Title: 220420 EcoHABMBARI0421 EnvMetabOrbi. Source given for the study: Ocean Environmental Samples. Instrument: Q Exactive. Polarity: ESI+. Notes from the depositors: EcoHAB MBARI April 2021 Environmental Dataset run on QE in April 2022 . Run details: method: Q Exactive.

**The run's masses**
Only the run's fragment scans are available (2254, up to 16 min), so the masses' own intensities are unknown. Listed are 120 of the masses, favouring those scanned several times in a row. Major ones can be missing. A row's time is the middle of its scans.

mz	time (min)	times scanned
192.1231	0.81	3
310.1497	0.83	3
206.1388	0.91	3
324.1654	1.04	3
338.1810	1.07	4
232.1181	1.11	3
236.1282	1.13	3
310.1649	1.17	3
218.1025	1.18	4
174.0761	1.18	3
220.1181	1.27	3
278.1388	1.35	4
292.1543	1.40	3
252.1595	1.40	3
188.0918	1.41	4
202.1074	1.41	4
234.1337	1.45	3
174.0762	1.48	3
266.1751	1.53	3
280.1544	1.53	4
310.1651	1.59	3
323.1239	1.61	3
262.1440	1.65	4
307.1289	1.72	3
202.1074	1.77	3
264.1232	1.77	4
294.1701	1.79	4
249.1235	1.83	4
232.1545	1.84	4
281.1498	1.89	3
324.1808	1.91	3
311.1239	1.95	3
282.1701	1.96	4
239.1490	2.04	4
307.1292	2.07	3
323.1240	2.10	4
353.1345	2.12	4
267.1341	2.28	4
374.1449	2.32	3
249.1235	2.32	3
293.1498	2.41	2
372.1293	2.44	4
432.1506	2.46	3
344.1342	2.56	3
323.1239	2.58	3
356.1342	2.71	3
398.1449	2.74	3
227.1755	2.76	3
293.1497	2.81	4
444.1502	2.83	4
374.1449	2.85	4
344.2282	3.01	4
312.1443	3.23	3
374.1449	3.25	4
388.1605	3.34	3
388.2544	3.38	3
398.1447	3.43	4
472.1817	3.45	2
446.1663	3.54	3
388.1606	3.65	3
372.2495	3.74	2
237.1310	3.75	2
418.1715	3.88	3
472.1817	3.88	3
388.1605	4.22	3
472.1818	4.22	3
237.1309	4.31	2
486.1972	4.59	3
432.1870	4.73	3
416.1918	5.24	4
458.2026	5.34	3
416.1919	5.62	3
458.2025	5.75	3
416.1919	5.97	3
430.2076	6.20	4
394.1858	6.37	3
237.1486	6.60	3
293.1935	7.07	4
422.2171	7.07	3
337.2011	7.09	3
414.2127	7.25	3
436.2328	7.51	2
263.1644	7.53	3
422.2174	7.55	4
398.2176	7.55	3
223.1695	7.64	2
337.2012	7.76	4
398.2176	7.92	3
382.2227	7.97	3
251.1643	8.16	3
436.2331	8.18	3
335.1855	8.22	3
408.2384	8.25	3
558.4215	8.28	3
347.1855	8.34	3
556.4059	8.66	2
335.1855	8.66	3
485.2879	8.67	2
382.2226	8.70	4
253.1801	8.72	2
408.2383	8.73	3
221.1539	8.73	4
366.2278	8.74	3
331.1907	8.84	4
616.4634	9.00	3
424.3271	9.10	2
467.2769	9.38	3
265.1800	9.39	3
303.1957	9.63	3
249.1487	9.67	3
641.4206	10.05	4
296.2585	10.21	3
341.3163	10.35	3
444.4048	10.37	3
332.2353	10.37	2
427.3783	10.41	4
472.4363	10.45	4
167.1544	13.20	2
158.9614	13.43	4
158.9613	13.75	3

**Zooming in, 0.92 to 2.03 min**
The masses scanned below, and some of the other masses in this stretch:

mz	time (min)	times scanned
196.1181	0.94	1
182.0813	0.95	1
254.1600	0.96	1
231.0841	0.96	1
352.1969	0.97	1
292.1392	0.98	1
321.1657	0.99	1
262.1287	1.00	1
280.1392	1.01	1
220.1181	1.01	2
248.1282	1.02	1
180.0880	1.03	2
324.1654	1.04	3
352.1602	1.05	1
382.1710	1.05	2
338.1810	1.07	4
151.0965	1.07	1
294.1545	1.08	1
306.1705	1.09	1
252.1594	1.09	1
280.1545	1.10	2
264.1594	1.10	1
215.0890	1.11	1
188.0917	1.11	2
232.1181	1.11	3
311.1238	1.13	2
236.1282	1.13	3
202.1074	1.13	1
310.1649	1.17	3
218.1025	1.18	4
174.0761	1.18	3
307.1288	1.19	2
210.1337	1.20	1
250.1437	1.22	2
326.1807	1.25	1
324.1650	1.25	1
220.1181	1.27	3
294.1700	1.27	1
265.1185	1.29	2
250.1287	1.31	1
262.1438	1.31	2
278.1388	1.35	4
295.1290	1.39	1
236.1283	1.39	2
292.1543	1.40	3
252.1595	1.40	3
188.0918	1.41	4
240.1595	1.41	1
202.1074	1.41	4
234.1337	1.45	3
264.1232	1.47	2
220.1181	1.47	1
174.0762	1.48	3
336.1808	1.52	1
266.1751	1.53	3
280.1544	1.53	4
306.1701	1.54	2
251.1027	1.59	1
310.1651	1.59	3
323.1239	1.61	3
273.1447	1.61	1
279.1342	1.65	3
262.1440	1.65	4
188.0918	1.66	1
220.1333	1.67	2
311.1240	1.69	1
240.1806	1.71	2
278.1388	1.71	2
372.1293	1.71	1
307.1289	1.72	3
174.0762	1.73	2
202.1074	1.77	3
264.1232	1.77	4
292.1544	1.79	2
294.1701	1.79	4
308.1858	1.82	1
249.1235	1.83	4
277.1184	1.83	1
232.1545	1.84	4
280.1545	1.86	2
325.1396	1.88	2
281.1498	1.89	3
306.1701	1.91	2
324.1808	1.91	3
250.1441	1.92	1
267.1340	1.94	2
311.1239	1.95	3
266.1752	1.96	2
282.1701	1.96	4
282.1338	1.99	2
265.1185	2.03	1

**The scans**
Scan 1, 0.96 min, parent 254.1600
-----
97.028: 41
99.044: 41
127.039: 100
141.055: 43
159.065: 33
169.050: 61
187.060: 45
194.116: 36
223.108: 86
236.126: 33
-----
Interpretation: Best ion formula, uncertain: C10H24NO6+. This spectrum alone may not be enough to confirm it.
Structure candidates for C10H20O6 [M+NH4]+, most likely first:
- 2-[2-(2-methoxyethoxy)ethoxy]ethyl 2-methoxyacetate, COCCOCCOCCOC(=O)COC, p=10%
- methyl 2-[2-[2-(2-methoxyethoxy)ethoxy]ethoxy]acetate, COCCOCCOCCOCC(=O)OC, p=8%
- COCCOCCOCCOC(=O)C(C)O (in silico), p=8%
- other, p=74%
Annotated peaks:
- 97.028 C5H5O2+
- 99.044 C5H7O2+
- 127.039 C6H7O3+
- 141.055 C7H9O3+
- 159.065 C7H11O4+

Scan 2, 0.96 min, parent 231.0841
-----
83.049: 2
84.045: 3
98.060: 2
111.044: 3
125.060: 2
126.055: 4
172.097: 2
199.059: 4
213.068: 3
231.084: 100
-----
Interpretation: Mass differences fit CH4O to 199.059. By mass alone: 126.055 C6H8NO2+, 98.060 C5H8NO+, 84.045 C4H6NO+.

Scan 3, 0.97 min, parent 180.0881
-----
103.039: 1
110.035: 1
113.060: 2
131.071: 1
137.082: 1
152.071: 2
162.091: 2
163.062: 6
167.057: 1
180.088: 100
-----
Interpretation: Ion C7H10N5O+, likely [M+H]+ of C7H9N5O; structure open.

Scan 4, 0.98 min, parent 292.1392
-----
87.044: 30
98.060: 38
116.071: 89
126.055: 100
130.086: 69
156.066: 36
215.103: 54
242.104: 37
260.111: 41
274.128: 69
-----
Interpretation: Ion C12H22NO7+, likely [M+H]+ of C12H21NO7; structure open.
Annotated peaks:
- 87.044 C4H7O2+
- 98.060 C5H8NO+ (loss of C7H14O6)
- 116.071 C5H10NO2+ (loss of C7H12O5)
- 126.055 C6H8NO2+ (loss of C6H14O5)
- 130.086 C6H12NO2+ (loss of C6H10O5)
- 156.066 C7H10NO3+ (loss of C5H12O4)

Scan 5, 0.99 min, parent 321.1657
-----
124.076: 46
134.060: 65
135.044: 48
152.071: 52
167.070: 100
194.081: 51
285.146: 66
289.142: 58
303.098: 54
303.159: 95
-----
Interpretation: Ion C13H25N2O7+, likely [M+H]+ of C13H24N2O7; structure open. This scan alone may not settle the call.
Annotated peaks:
- 124.076 C7H10NO+ (loss of C6H15NO6)
- 134.060 C8H8NO+
- 135.044 C8H7O2+
- 152.071 C8H10NO2+
- 167.070 C9H11O3+
- 194.081 C10H12NO3+

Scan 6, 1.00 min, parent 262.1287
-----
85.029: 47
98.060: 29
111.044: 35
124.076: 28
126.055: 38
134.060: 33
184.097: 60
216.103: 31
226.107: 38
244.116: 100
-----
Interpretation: The ion is C11H20NO6+.
Annotated peaks:
- 85.029 C4H5O2+ (loss of C7H15NO4)
- 98.060 C5H8NO+ (loss of C6H12O5)
- 111.044 C6H7O2+ (loss of C5H13NO4)
- 124.076 C7H10NO+ (loss of C4H10O5)
- 126.055 C6H8NO2+ (loss of C5H12O4)
- 134.060 C8H8NO+
- 184.097 C9H14NO3+ (loss of C2H6O3)
- 226.107 C11H16NO4+ (loss of 2 H2O)

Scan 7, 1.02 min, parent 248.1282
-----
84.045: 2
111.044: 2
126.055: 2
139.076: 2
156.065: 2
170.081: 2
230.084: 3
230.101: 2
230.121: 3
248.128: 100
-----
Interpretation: Best ion formula, uncertain: C14H18NO3+.
Annotated peaks:
- 84.045 C4H6NO+ (loss of C10H12O2)
- 111.044 C6H7O2+ (loss of C8H11NO)
- 126.055 C6H8NO2+ (loss of C8H10O)
- 139.076 C8H11O2+ (loss of C6H7NO)
- 156.065 C7H10NO3+ (loss of C7H8)
- 170.081 C8H12NO3+ (loss of C6H6)
- 248.128 precursor

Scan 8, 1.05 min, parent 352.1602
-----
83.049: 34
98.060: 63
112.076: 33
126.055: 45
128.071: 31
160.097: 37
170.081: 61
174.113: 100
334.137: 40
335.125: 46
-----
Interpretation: Tentative formulas, best first: C14H26NO9+, score 0.70. Assuming C14H26NO9+: fragment formulas: 174.113 C8H16NO3+, 170.081 C8H12NO3+, 160.097 C7H14NO3+, 83.049 C5H7O+.

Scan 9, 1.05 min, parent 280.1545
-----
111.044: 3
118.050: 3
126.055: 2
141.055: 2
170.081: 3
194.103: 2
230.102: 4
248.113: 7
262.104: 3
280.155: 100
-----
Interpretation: Best ion formula, uncertain: C15H22NO4+.
Annotated peaks:
- 111.044 C6H7O2+ (loss of C9H15NO2)
- 118.050 C4H8NO3+ (loss of C11H14O)
- 126.055 C6H8NO2+ (loss of C9H14O2)
- 141.055 C7H9O3+ (loss of C8H13NO)
- 170.081 C8H12NO3+ (loss of C7H10O)
- 280.155 precursor

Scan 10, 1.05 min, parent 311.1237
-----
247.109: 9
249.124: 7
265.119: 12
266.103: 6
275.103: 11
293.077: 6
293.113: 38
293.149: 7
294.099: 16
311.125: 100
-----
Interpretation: Ion C14H19N2O6+, likely [M+H]+ of C14H18N2O6; structure open.
Annotated peaks:
- 249.124 C13H17N2O3+ (loss of CH2O3)
- 265.119 C13H17N2O4+ (loss of CH2O2)
- 266.103 C13H16NO5+ (loss of CH3NO)
- 275.103 C14H15N2O4+ (loss of 2 H2O)
- 293.113 C14H17N2O5+ (loss of H2O)
- 311.125 precursor

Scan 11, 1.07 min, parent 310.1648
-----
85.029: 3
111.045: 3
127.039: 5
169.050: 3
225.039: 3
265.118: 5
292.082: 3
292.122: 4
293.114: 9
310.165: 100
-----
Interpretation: Best ion formula, uncertain: C16H24NO5+. This ion alone may not settle the call.
Annotated peaks:
- 85.029 C4H5O2+
- 111.045 C6H7O2+ (loss of C10H17NO3)
- 127.039 C6H7O3+ (loss of C10H17NO2)
- 169.050 C8H9O4+ (loss of C8H15NO)
- 310.165 precursor

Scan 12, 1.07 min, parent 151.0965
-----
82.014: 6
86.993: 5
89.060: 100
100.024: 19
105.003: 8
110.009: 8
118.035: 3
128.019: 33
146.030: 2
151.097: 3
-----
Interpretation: [M+H]+ of C6H14O4, probably Triethylene glycol, OCCOCCOCCO.
Structure candidates for C6H14O4 [M+H]+, most likely first:
- Triethylene glycol, OCCOCCOCCO, p=80%
- other, p=20%
Annotated peaks:
- 89.060 C4H9O2+ (*CCOCCO)
- 151.097 precursor

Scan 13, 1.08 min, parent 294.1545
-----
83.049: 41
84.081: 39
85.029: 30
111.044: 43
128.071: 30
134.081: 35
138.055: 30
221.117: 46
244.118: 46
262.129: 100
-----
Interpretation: Ion C12H24NO7+, likely [M+H]+ of C12H23NO7; structure open.
Annotated peaks:
- 83.049 C5H7O+
- 84.081 C5H10N+
- 85.029 C4H5O2+
- 111.044 C6H7O2+
- 128.071 C6H10NO2+ (loss of C6H14O5)
- 134.081 C5H12NO3+ (loss of C7H12O4)
- 138.055 C7H8NO2+
- 244.118 C11H18NO5+
- 262.129 C11H20NO6+ (loss of CH4O)

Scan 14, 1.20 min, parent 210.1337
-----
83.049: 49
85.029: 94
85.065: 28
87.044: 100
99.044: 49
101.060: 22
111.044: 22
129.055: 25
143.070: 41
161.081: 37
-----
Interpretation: Ion C8H20NO5+, likely [M+NH4]+ of C8H16O5; structure open. Class: Organooxygen compounds.
Annotated peaks:
- 83.049 C5H7O+
- 85.029 C4H5O2+
- 85.065 C5H9O+
- 87.044 C4H7O2+
- 99.044 C5H7O2+
- 101.060 C5H9O2+
- 111.044 C6H7O2+
- 129.055 C6H9O3+
- 143.070 C7H11O3+
- 161.081 C7H13O4+

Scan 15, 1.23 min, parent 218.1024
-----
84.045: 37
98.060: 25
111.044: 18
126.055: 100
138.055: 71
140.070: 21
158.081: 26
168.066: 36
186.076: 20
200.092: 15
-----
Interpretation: The ion is C9H16NO5+.
Annotated peaks:
- 84.045 C4H6NO+ (loss of C5H10O4)
- 98.060 C5H8NO+ (loss of C4H8O4)
- 111.044 C6H7O2+ (loss of C3H9NO3)
- 126.055 C6H8NO2+ (loss of C3H8O3)
- 138.055 C7H8NO2+
- 140.070 C7H10NO2+ (loss of C2H6O3)
- 158.081 C7H12NO3+ (loss of C2H4O2)
- 168.066 C8H10NO3+
- 186.076 C8H12NO4+ (loss of CH4O)
- 200.092 C9H14NO4+ (loss of H2O)

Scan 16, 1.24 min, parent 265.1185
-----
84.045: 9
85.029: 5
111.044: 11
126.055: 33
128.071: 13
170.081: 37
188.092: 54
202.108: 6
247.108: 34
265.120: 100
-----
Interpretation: The ion is C13H17N2O4+.
Annotated peaks:
- 84.045 C4H6NO+ (loss of C9H11NO3)
- 85.029 C4H5O2+ (loss of C9H12N2O2)
- 111.044 C6H7O2+ (loss of C7H10N2O2)
- 126.055 C6H8NO2+ (loss of C7H9NO2)
- 128.071 C6H10NO2+ (loss of C7H7NO2)
- 170.081 C8H12NO3+ (loss of C5H5NO)
- 188.092 C8H14NO4+ (loss of C5H3N)
- 247.108 C13H15N2O3+ (loss of H2O)
- 265.120 precursor

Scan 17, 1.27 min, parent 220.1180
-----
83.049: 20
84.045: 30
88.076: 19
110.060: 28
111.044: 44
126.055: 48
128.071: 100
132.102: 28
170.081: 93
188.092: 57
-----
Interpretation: Ion C9H18NO5+, likely [M+H]+ of C9H17NO5; structure open. Class: Organooxygen compounds.
Annotated peaks:
- 83.049 C5H7O+ (loss of C4H11NO4)
- 84.045 C4H6NO+ (loss of C5H12O4)
- 88.076 C4H10NO+ (loss of C5H8O4)
- 110.060 C6H8NO+
- 111.044 C6H7O2+
- 126.055 C6H8NO2+
- 128.071 C6H10NO2+ (loss of C3H8O3)
- 132.102 C6H14NO2+ (loss of C3H4O3)
- 170.081 C8H12NO3+
- 188.092 C8H14NO4+ (loss of CH4O)

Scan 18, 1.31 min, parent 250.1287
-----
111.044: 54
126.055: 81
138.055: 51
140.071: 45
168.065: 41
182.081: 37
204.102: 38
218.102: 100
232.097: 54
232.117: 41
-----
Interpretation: Ion C10H20NO6+, likely [M+H]+ of C10H19NO6; structure open. Class: Organooxygen compounds.
Annotated peaks:
- 111.044 C6H7O2+
- 126.055 C6H8NO2+
- 138.055 C7H8NO2+
- 140.071 C7H10NO2+
- 168.065 C8H10NO3+
- 182.081 C9H12NO3+
- 218.102 C9H16NO5+ (loss of CH4O)
- 232.117 C10H18NO5+ (loss of H2O)

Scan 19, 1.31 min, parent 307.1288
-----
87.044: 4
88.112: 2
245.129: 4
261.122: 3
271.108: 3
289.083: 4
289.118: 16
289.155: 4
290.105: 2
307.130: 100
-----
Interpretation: The ion is C15H19N2O5+.
Annotated peaks:
- 87.044 C4H7O2+
- 88.112 C5H14N+
- 245.129 C14H17N2O2+ (loss of CH2O3)
- 271.108 C15H15N2O3+ (loss of 2 H2O)
- 289.118 C15H17N2O4+ (loss of H2O)
- 307.130 precursor

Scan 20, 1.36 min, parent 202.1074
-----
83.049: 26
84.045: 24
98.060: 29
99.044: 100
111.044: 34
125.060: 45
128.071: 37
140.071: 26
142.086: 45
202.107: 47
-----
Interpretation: The ion is C9H16NO4+. May be an in-source fragment.
Annotated peaks:
- 83.049 C5H7O+ (loss of C4H9NO3)
- 84.045 C4H6NO+ (loss of C5H10O3)
- 98.060 C5H8NO+ (loss of C4H8O3)
- 99.044 C5H7O2+ (loss of C4H9NO2)
- 111.044 C6H7O2+ (loss of C3H9NO2)
- 125.060 C7H9O2+ (loss of C2H7NO2)
- 128.071 C6H10NO2+ (loss of C3H6O2)
- 140.071 C7H10NO2+ (loss of C2H6O2)
- 142.086 C7H12NO2+ (loss of C2H4O2)
- 202.107 precursor

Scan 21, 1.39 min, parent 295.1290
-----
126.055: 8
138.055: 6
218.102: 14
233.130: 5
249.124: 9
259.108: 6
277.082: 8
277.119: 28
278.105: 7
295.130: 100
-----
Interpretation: The ion is C14H19N2O5+.
Annotated peaks:
- 126.055 C6H8NO2+ (loss of C8H11NO3)
- 138.055 C7H8NO2+ (loss of C7H11NO3)
- 218.102 C9H16NO5+ (loss of C5H3N)
- 249.124 C13H17N2O3+ (loss of CH2O2)
- 259.108 C14H15N2O3+ (loss of 2 H2O)
- 277.119 C14H17N2O4+ (loss of H2O)
- 295.130 precursor

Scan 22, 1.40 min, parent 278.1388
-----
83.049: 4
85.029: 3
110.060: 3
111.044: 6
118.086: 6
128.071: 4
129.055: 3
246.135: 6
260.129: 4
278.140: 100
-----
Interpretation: The ion is C15H20NO4+.
Annotated peaks:
- 83.049 C5H7O+ (loss of C10H13NO3)
- 85.029 C4H5O2+ (loss of C11H15NO2)
- 110.060 C6H8NO+ (loss of C9H12O3)
- 111.044 C6H7O2+ (loss of C9H13NO2)
- 118.086 C5H12NO2+ (loss of C10H8O2)
- 128.071 C6H10NO2+ (loss of C9H10O2)
- 129.055 C6H9O3+ (loss of C9H11NO)
- 260.129 C15H18NO3+ (loss of H2O)
- 278.140 precursor

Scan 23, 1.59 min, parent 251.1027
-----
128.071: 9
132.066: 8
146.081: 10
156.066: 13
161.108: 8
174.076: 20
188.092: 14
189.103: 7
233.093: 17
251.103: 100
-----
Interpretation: The ion is C12H15N2O4+.
Annotated peaks:
- 128.071 C6H10NO2+ (loss of C6H5NO2)
- 132.066 C5H10NO3+ (loss of C7H5NO)
- 146.081 C6H12NO3+ (loss of C6H3NO)
- 156.066 C7H10NO3+ (loss of C5H5NO)
- 161.108 C10H13N2+ (loss of C2H2O4)
- 174.076 C7H12NO4+ (loss of C5H3N)
- 189.103 C11H13N2O+ (loss of CH2O3)
- 233.093 C12H13N2O3+ (loss of H2O)
- 251.103 precursor

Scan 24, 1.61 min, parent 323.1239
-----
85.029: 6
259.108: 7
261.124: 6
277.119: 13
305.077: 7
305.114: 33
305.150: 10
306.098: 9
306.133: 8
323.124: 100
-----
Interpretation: The ion is C15H19N2O6+.
Annotated peaks:
- 85.029 C4H5O2+
- 259.108 C14H15N2O3+ (loss of CH2O2 + H2O)
- 261.124 C14H17N2O3+ (loss of CH2O3)
- 277.119 C14H17N2O4+ (loss of CH2O2)
- 305.114 C15H17N2O5+ (loss of H2O)
- 306.098 C15H16NO6+ (loss of NH3)
- 323.124 precursor

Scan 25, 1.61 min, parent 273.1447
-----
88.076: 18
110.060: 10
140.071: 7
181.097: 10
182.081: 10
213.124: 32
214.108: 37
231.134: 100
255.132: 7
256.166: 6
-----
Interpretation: The ion is C12H21N2O5+.
Annotated peaks:
- 88.076 C4H10NO+ (loss of C8H11NO4)
- 110.060 C6H8NO+ (loss of C6H13NO4)
- 140.071 C7H10NO2+ (loss of C5H11NO3)
- 181.097 C9H13N2O2+ (loss of C3H8O3)
- 182.081 C9H12NO3+ (loss of C3H9NO2)
- 213.124 C10H17N2O3+ (loss of C2H4O2)
- 214.108 C10H16NO4+ (loss of C2H5NO)
- 231.134 C10H19N2O4+ (loss of C2H2O)

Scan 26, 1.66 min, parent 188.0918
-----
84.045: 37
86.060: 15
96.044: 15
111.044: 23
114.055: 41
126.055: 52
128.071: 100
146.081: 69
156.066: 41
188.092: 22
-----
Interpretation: The ion is C8H14NO4+. Class: Organooxygen compounds.
Annotated peaks:
- 84.045 C4H6NO+ (loss of C4H8O3)
- 86.060 C4H8NO+ (loss of C4H6O3)
- 96.044 C5H6NO+ (loss of C3H8O3)
- 111.044 C6H7O2+ (loss of C2H7NO2)
- 114.055 C5H8NO2+ (loss of C3H6O2)
- 126.055 C6H8NO2+ (loss of C2H6O2)
- 128.071 C6H10NO2+ (loss of C2H4O2)
- 146.081 C6H12NO3+ (loss of C2H2O)
- 156.066 C7H10NO3+ (loss of CH4O)
- 188.092 precursor

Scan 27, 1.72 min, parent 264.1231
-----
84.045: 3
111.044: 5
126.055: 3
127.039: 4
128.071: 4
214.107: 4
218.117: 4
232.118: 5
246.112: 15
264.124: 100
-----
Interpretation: The ion is C14H18NO4+.
Annotated peaks:
- 84.045 C4H6NO+ (loss of C10H12O3)
- 111.044 C6H7O2+ (loss of C8H11NO2)
- 126.055 C6H8NO2+ (loss of C8H10O2)
- 127.039 C6H7O3+ (loss of C8H11NO)
- 128.071 C6H10NO2+ (loss of C8H8O2)
- 214.107 C10H16NO4+ (loss of C4H2)
- 218.117 C13H16NO2+ (loss of CH2O2)
- 246.112 C14H16NO3+ (loss of H2O)
- 264.124 precursor

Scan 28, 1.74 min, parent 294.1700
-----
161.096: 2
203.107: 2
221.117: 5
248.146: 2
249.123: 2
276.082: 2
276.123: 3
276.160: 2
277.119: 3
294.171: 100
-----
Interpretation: The ion is C16H24NO4+.
Annotated peaks:
- 161.096 C11H13O+ (loss of C5H11NO3)
- 203.107 C13H15O2+ (loss of C3H9NO2)
- 221.117 C13H17O3+ (loss of C3H7NO)
- 276.160 C16H22NO3+ (loss of H2O)
- 294.171 precursor

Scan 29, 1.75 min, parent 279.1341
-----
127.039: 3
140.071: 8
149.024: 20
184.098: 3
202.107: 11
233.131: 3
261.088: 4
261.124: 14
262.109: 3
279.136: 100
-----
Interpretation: The ion is C14H19N2O4+.
Annotated peaks:
- 127.039 C6H7O3+ (loss of C8H12N2O)
- 140.071 C7H10NO2+ (loss of C7H9NO2)
- 149.024 C8H5O3+ (loss of C6H14N2O)
- 184.098 C9H14NO3+ (loss of C5H5NO)
- 202.107 C9H16NO4+ (loss of C5H3N)
- 261.124 C14H17N2O3+ (loss of H2O)
- 279.136 precursor

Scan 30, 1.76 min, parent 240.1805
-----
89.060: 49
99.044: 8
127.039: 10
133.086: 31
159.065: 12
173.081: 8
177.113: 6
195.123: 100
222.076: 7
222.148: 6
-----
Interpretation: Ion C10H26NO5+, likely [M+NH4]+ of C10H22O5; structure open. Class: Organooxygen compounds.
Structure candidates for C10H22O5 [M+NH4]+, most likely first:
- 3,6,9,12-Tetraoxatetradecan-1-ol, CCOCCOCCOCCOCCO, p=43%
- other, p=57%
Annotated peaks:
- 89.060 C4H9O2+
- 99.044 C5H7O2+
- 177.113 C8H17O4+
- 195.123 C8H19O5+ (loss of C2H7N)

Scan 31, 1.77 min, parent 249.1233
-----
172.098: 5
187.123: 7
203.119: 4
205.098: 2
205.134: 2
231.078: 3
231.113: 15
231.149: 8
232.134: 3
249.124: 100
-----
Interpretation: The ion is C13H17N2O3+.
Annotated peaks:
- 172.098 C8H14NO3+ (loss of C5H3N)
- 187.123 C12H15N2+ (loss of CH2O3)
- 203.119 C12H15N2O+ (loss of CH2O2)
- 205.098 C11H13N2O2+ (loss of C2H4O)
- 205.134 C12H17N2O+ (loss of CO2)
- 231.113 C13H15N2O2+ (loss of H2O)
- 249.124 precursor

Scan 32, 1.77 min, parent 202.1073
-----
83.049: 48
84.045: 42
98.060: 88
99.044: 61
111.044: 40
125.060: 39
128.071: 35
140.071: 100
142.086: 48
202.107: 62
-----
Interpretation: The ion is C9H16NO4+.
Annotated peaks:
- 83.049 C5H7O+ (loss of C4H9NO3)
- 84.045 C4H6NO+ (loss of C5H10O3)
- 98.060 C5H8NO+ (loss of C4H8O3)
- 99.044 C5H7O2+ (loss of C4H9NO2)
- 111.044 C6H7O2+ (loss of C3H9NO2)
- 125.060 C7H9O2+ (loss of C2H7NO2)
- 128.071 C6H10NO2+ (loss of C3H6O2)
- 140.071 C7H10NO2+ (loss of C2H6O2)
- 142.086 C7H12NO2+ (loss of C2H4O2)
- 202.107 precursor

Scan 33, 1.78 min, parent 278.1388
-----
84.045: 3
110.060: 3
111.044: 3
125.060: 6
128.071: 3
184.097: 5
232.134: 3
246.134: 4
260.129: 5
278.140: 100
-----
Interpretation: The ion is C15H20NO4+.
Annotated peaks:
- 84.045 C4H6NO+ (loss of C11H14O3)
- 110.060 C6H8NO+ (loss of C9H12O3)
- 111.044 C6H7O2+ (loss of C9H13NO2)
- 125.060 C7H9O2+ (loss of C8H11NO2)
- 128.071 C6H10NO2+ (loss of C9H10O2)
- 184.097 C9H14NO3+ (loss of C6H6O)
- 232.134 C14H18NO2+ (loss of CH2O2)
- 260.129 C15H18NO3+ (loss of H2O)
- 278.140 precursor

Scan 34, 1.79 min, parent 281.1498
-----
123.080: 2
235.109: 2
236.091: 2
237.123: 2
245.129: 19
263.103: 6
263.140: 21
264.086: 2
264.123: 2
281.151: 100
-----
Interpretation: The ion is C14H21N2O4+.
Structure candidates for C14H20N2O4 [M+H]+, most likely first:
- NCCCC(NC(Cc1ccccc1)C(=O)O)C(=O)O, p=15%
- 2,5-bis(propylamino)terephthalic acid, CCCNc1cc(C(=O)O)c(NCCC)cc1C(=O)O, p=9%
- other, p=76%
Annotated peaks:
- 123.080 C8H11O+ (loss of C6H10N2O3)
- 237.123 C12H17N2O3+ (loss of C2H4O)
- 245.129 C14H17N2O2+ (loss of 2 H2O)
- 263.140 C14H19N2O3+ (loss of H2O)
- 264.123 C14H18NO4+ (loss of NH3)
- 281.151 precursor

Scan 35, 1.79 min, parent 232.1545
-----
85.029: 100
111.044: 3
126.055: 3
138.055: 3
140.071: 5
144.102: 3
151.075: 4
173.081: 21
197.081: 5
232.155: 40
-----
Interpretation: CAR 4:0, C11H21NO4, [M+H]+; acylcarnitine by its class-specific fragments.
Annotated peaks:
- 85.029 C4H5O2+ (loss of C7H17NO2)
- 173.081 C8H13O4+ (loss of C3H9N)
- 232.155 precursor

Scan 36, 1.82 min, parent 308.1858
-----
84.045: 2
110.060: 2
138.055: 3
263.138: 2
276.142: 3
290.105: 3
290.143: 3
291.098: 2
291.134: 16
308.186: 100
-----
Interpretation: Best ion formula, uncertain: C17H26NO4+.

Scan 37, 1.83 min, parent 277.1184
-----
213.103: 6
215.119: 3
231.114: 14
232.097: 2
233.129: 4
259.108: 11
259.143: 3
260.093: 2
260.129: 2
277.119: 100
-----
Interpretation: The ion is C14H17N2O4+.
Annotated peaks:
- 213.103 C13H13N2O+ (loss of CH2O2 + H2O)
- 231.114 C13H15N2O2+ (loss of CH2O2)
- 232.097 C13H14NO3+ (loss of CH3NO)
- 233.129 C13H17N2O2+ (loss of CO2)
- 259.108 C14H15N2O3+ (loss of H2O)
- 260.093 C14H14NO4+ (loss of NH3)
- 277.119 precursor

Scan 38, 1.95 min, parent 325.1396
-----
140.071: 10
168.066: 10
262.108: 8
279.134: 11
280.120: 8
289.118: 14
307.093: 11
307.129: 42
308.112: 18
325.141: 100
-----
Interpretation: The ion is C15H21N2O6+.
Annotated peaks:
- 140.071 C7H10NO2+ (loss of C8H11NO4)
- 168.066 C8H10NO3+ (loss of C7H11NO3)
- 262.108 C14H16NO4+ (loss of CH5NO2)
- 279.134 C14H19N2O4+ (loss of CH2O2)
- 289.118 C15H17N2O4+ (loss of 2 H2O)
- 307.129 C15H19N2O5+ (loss of H2O)
- 325.141 precursor

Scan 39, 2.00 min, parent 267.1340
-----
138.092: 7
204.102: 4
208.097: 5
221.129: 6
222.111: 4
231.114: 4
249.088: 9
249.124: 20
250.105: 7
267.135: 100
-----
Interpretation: The ion is C13H19N2O4+.
Annotated peaks:
- 138.092 C8H12NO+ (loss of C5H7NO3)
- 204.102 C12H14NO2+ (loss of CH5NO2)
- 208.097 C11H14NO3+ (loss of C2H5NO)
- 221.129 C12H17N2O2+ (loss of CH2O2)
- 249.124 C13H17N2O3+ (loss of H2O)
- 267.135 precursor

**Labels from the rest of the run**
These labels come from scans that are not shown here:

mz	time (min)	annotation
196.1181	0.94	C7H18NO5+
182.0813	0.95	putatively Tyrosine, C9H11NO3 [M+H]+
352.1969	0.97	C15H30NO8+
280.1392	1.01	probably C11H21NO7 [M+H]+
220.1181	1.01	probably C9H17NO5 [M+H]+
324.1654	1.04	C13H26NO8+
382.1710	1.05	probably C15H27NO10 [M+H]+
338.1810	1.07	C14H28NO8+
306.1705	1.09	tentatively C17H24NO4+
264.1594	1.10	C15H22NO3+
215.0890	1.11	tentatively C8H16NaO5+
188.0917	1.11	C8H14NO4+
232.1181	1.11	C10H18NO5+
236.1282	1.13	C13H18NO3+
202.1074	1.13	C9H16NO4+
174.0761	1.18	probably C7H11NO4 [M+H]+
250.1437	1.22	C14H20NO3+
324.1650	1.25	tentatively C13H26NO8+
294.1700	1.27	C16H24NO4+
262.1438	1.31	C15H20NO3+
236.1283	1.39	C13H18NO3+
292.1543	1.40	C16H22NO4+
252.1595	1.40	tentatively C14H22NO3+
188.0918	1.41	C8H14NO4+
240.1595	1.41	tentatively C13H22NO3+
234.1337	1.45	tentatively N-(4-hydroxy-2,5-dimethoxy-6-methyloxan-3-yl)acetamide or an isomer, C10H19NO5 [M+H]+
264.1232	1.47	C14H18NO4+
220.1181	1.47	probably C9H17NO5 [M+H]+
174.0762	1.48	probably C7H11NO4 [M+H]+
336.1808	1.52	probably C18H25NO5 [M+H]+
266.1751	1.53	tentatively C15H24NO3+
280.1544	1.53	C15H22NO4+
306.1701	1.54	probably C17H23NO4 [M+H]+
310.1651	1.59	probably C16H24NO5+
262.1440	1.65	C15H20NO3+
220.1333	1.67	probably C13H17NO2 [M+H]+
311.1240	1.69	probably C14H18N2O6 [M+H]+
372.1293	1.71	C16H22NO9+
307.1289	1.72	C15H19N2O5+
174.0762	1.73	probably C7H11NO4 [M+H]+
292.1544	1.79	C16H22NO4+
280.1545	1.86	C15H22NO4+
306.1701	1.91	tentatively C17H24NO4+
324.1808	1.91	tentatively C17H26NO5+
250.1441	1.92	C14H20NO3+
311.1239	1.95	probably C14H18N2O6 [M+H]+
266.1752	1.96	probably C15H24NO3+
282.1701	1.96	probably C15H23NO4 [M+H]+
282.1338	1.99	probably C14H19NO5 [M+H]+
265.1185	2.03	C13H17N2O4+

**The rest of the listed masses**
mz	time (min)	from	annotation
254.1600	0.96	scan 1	tentatively C10H24NO6+
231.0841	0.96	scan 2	unlabelled
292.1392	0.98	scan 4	probably C12H21NO7 [M+H]+
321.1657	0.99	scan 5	probably C13H24N2O7 [M+H]+
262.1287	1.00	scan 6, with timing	probably [M+H-H2O]+ of the molecule that gives 280.1392 (C11H21NO7)
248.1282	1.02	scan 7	tentatively C14H18NO3+
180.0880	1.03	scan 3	probably C7H9N5O [M+H]+
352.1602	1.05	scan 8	unlabelled
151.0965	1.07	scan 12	likely Triethylene glycol, C6H14O4 [M+H]+, usually a lab contaminant
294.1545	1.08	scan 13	probably C12H23NO7 [M+H]+
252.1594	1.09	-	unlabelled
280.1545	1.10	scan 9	tentatively C15H22NO4+
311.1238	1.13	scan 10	probably C14H18N2O6 [M+H]+
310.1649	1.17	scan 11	tentatively C16H24NO5+
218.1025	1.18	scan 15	C9H16NO5+
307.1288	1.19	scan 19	C15H19N2O5+
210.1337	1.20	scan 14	probably C8H16O5 [M+NH4]+
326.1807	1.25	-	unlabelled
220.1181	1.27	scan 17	probably C9H17NO5 [M+H]+
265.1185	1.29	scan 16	C13H17N2O4+
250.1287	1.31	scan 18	probably C10H19NO6 [M+H]+
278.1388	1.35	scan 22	C15H20NO4+
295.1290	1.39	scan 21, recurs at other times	C14H19N2O5+ (perhaps background, or a peak's tail)
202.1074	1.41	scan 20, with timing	probably [M+H-H2O]+ of the molecule that gives 220.1181 (C9H17NO5)
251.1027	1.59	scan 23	C12H15N2O4+
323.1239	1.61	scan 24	C15H19N2O6+
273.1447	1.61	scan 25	C12H21N2O5+
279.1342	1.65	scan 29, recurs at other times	C14H19N2O4+ (perhaps background, or a peak's tail)
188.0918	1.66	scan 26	C8H14NO4+
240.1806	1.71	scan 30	probably C10H22O5 [M+NH4]+
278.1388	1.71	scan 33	C15H20NO4+
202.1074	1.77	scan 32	C9H16NO4+
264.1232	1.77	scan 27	C14H18NO4+
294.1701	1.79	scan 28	C16H24NO4+
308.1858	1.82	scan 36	tentatively C17H26NO4+
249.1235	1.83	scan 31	C13H17N2O3+
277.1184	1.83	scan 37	C14H17N2O4+
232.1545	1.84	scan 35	CAR 4:0, C11H21NO4 [M+H]+
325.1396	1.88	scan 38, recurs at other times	C15H21N2O6+ (perhaps background, or a peak's tail)
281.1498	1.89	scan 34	C14H21N2O4+
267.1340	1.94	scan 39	C13H19N2O4+

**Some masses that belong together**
- At 1.01 min, 2 masses probably come from one molecule, C11H21NO7: 280.1392 [M+H]+ and 262.1287 [M+H-H2O]+.
- At 1.47 min, 2 masses probably come from one molecule, C9H17NO5: 220.1181 [M+H]+ and 202.1074 [M+H-H2O]+.